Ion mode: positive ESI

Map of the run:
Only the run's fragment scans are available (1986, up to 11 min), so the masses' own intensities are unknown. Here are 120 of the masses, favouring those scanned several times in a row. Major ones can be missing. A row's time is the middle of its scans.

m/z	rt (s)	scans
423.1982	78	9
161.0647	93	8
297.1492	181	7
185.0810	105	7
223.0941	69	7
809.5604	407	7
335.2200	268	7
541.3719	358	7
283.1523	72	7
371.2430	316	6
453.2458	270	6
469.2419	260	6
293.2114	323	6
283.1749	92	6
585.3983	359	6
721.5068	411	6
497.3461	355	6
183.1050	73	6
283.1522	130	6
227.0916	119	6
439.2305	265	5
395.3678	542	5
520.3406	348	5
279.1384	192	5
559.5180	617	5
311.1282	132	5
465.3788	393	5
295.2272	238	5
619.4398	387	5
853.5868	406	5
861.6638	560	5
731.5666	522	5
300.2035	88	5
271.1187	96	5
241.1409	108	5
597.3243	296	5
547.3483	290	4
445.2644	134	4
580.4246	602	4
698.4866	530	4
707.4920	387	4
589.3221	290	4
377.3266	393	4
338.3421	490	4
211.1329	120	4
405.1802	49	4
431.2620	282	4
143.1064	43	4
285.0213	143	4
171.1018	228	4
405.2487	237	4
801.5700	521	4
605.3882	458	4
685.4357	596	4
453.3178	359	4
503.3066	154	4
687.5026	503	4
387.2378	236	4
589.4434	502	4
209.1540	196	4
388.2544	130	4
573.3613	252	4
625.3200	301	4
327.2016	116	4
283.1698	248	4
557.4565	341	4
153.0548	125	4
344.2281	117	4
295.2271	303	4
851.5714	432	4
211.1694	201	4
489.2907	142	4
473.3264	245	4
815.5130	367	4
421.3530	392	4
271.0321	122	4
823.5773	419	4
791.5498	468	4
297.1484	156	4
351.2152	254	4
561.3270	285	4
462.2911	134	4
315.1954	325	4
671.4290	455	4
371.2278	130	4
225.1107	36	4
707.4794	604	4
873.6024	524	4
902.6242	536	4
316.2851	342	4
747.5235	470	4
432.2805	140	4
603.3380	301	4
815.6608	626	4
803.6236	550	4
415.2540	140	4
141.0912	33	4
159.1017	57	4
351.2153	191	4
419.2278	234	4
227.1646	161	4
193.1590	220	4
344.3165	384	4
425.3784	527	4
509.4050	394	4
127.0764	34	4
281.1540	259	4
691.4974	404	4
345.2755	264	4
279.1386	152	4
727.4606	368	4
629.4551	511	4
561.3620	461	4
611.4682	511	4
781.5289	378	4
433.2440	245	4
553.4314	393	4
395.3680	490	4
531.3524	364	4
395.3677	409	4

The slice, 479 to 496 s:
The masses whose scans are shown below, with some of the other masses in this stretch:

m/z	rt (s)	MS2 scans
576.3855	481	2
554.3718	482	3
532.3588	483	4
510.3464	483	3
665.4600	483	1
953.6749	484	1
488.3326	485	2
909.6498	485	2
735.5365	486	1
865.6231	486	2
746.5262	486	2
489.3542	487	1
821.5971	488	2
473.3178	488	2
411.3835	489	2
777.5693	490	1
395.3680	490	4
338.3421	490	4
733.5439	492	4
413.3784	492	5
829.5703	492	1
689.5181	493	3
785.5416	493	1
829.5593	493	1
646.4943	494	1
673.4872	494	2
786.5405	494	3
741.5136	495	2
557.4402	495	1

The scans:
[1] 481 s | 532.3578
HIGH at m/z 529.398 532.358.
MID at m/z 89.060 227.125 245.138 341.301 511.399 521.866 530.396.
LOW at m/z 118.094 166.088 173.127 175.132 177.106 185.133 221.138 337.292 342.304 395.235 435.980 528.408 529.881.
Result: Fragments with one fitting formula: 89.060 C4H9O2+. Possible markers: 89.060 (polyethylene glycol unit).

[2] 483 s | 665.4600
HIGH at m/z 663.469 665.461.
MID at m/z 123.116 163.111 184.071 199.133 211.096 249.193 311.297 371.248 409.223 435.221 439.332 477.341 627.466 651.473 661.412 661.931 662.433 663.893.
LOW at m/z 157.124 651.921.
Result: Fragments with one fitting formula: 123.116 C9H15+.

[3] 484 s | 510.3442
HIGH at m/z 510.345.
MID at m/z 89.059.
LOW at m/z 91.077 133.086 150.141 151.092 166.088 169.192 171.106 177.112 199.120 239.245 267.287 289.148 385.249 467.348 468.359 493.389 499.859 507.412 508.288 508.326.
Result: Tentative composition C25H54NO5P2+. A better scan would help confirm this.

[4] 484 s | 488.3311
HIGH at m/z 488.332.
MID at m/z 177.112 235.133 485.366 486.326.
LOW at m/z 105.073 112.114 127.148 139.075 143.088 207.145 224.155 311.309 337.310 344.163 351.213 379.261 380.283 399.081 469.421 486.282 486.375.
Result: Fragments with one fitting formula: 127.148 C9H19+.

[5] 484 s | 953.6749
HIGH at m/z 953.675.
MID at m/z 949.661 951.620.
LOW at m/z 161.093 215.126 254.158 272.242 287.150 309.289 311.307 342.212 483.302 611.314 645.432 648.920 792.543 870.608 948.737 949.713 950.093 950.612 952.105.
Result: Tentative composition C48H98NaO16+. Another ion of the same compound would help confirm this.

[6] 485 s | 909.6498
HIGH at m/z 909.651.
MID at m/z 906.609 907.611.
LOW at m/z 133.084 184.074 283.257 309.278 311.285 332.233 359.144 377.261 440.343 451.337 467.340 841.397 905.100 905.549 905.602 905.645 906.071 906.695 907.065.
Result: Tentative composition C46H94NaO15+. Another ion of the same compound would help confirm this.

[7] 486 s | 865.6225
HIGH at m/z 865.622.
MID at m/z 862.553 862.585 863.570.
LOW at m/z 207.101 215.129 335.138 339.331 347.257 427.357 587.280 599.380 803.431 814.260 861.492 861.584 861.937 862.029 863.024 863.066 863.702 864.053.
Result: Tentative composition C44H90NaO14+. Another ion of the same compound would help confirm this.

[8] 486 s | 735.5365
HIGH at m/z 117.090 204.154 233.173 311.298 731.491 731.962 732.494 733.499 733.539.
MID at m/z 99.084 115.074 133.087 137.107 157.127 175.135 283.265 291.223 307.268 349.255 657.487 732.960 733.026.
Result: Mass differences fit C6H6 to 657.487. Fragments with one fitting formula: 137.107 C8H13N2+.

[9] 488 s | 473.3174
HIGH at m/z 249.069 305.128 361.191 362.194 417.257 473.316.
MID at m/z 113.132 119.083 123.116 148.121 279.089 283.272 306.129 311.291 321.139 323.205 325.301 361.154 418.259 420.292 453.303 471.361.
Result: Tentative composition C31H41N2O2+. A better scan would help confirm this.
Annotated peaks:
  113.132 = C8H17+
  123.116 = C9H15+
  305.128 = C19H17N2O2+
  361.191 = C23H25N2O2+
  473.316 = C31H41N2O2+ (precursor)

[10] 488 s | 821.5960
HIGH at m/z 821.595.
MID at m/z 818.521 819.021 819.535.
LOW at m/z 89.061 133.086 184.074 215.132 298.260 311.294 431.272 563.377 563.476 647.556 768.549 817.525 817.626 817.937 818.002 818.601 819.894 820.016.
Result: Tentative composition C42H86NaO13+. Another ion of the same compound would help confirm this.

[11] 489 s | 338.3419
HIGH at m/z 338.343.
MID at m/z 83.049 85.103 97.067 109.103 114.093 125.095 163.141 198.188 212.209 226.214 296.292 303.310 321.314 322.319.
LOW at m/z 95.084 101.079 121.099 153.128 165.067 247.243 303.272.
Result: Tentative composition C22H44NO+.

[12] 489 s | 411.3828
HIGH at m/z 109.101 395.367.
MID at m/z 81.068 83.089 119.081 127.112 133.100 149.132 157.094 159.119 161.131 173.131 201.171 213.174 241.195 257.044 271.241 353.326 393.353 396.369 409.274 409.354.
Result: The ion is C26H51O3+.
Annotated peaks:
  109.101 = C8H13+
  127.112 = C8H15O+
  133.100 = C10H13+
  149.132 = C11H17+
  161.131 = C12H17+
Possible structures for C26H50O3 [M+H]+ (probability):
  4-(oxolan-2-yl)butan-2-yl octadecanoate, CCCCCCCCCCCCCCCCCC(=O)OC(C)CCC1CCCO1 0.14
  octyl (Z,12R)-12-hydroxyoctadec-9-enoate, CCCCCCCCOC(=O)CCCCCCCC=CCC(O)CCCCCC 0.05
  6-(oxiran-2-yl)hexyl octadecanoate, CCCCCCCCCCCCCCCCCC(=O)OCCCCCCC1CO1 0.04
  something else 0.77

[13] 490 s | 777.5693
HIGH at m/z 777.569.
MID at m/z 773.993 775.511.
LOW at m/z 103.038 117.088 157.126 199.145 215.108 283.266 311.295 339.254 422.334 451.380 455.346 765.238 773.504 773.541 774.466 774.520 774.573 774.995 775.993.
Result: Tentative composition C40H82NaO12+. Another ion of the same compound would help confirm this.

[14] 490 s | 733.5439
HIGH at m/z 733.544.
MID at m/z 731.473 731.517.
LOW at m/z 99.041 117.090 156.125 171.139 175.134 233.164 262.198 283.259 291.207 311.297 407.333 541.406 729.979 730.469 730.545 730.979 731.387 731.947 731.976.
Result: Tentative composition C38H78NaO11+. Another ion of the same compound would help confirm this.

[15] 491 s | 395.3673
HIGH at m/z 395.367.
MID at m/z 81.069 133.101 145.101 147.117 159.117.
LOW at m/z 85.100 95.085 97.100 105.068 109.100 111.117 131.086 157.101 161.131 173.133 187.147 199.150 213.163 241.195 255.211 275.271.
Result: Tentative composition C29H47+. Class: Steroids and steroid derivatives.
Annotated peaks:
  81.069 = C6H9+
  95.085 = C7H11+
  97.100 = C7H13+
  111.117 = C8H15+
  131.086 = C10H11+
  133.101 = C10H13+
  145.101 = C11H13+
  147.117 = C11H15+
  157.101 = C12H13+
  159.117 = C12H15+
  173.133 = C13H17+
  187.147 = C14H19+
  213.163 = C16H21+
  241.195 = C18H25+
  255.211 = C19H27+
  395.367 = C29H47+ (precursor)
Possible structures (probability):
  Ikshusterol, CCC(CCC(C)C1CCC2C3C(O)C=C4CC(O)CCC4(C)C3CCC12C)C(C)C as [M+H-2H2O]+ 0.19
  Stigmast-4-ene-3,6-diol, CCC(CCC(C)C1CCC2C3CC(O)C4=CC(O)CCC4(C)C3CCC12C)C(C)C as [M+H-2H2O]+ 0.04
  CCC(CCC(C)C1CCC2C3C=CC4=CC=CCC4(C)C3CCC12C)C(C)C as [M+H]+ 0.04
  something else 0.73

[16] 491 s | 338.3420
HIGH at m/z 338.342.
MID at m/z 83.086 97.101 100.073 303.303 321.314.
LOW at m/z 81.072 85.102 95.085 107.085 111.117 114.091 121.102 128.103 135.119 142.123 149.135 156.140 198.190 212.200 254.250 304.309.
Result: C22H44NO+; most likely C22H43NO as [M+H]+. No structure assigned. Class: Fatty Acyls.
Annotated peaks:
  83.086 = C6H11+
  85.102 = C6H13+
  95.085 = C7H11+
  97.101 = C7H13+
  107.085 = C8H11+
  111.117 = C8H15+
  114.091 = C6H12NO+
  142.123 = C8H16NO+
  212.200 = C13H26NO+
  303.303 = C22H39+
  321.314 = C22H41O+
  338.342 = C22H44NO+ (precursor)

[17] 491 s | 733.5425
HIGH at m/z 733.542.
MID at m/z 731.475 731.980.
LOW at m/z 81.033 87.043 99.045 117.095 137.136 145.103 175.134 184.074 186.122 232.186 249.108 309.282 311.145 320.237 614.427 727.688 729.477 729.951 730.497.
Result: Tentative composition C38H78NaO11+. Another ion of the same compound would help confirm this.

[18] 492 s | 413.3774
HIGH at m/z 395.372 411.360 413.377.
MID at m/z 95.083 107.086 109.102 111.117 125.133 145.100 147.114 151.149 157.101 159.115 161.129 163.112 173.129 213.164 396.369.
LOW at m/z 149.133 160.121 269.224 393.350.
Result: C29H49O+; most likely C29H48O as [M+H]+. No structure assigned.

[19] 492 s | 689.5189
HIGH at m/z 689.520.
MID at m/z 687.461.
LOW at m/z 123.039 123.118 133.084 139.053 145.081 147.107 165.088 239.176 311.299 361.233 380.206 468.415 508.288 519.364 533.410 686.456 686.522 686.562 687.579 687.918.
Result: The ion is C36H74NaO10+. Another ion of the same compound would help confirm this.

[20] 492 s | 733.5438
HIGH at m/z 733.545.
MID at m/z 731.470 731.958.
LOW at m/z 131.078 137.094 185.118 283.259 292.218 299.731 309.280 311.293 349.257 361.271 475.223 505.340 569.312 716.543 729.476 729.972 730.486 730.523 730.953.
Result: Tentative composition C38H78NaO11+. Another ion of the same compound would help confirm this.

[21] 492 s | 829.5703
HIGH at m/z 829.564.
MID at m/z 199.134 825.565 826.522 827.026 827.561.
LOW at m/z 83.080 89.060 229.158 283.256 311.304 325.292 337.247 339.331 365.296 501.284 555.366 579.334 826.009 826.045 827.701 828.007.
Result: Tentative composition C44H82N2O10P+.

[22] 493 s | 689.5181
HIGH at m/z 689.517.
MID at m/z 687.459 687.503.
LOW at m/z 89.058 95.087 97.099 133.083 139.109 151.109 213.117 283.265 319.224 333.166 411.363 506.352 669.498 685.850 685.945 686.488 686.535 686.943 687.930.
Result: The ion is C36H74NaO10+. Another ion of the same compound would help confirm this.

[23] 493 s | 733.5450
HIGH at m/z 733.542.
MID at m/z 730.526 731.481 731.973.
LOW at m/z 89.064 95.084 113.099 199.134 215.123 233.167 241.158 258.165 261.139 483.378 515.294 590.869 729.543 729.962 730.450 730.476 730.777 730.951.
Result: Tentative composition C38H78NaO11+. Another ion of the same compound would help confirm this.

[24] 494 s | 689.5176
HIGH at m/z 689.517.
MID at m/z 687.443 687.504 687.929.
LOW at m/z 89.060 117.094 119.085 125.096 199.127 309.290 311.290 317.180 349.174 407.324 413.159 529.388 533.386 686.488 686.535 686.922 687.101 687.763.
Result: Tentative composition C36H74NaO10+. Another ion of the same compound would help confirm this.

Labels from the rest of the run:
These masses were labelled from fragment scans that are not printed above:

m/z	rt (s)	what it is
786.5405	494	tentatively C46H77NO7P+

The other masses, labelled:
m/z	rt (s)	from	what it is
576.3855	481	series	likely an ethoxylated polymer, in a series 44.026 Da apart in neutral mass
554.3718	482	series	likely an ethoxylated polymer, in a series 44.026 Da apart in neutral mass
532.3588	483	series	likely an ethoxylated polymer, in a series 44.026 Da apart in neutral mass
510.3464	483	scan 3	tentatively C25H54NO5P2+, in a PEG-type series, so probably a contaminant
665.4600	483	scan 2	unlabelled
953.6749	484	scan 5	tentatively C48H98NaO16+
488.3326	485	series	likely an ethoxylated polymer, in a series 44.026 Da apart in neutral mass
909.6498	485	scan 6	tentatively C46H94NaO15+
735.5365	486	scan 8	unlabelled
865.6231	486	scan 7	tentatively C44H90NaO14+
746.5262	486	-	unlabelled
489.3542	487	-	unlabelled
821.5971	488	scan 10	tentatively C42H86NaO13+
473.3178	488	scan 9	tentatively C31H41N2O2+
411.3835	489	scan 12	C26H51O3+
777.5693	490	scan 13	tentatively C40H82NaO12+
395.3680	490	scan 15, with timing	probably [M+H-H2O]+ of the molecule that gives 413.3784 (C29H48O)
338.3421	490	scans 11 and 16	probably C22H43NO [M+H]+
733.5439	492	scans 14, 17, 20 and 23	tentatively C38H78NaO11+
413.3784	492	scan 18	probably C29H48O [M+H]+
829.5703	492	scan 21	tentatively C44H82N2O10P+
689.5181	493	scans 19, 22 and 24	probably C36H74NaO10+
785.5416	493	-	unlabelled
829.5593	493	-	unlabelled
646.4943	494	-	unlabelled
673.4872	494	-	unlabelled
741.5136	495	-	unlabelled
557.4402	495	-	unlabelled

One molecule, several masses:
- At 492 s, 2 masses probably come from one molecule, C29H48O: 413.3784 [M+H]+ and 395.3680 [M+H-H2O]+.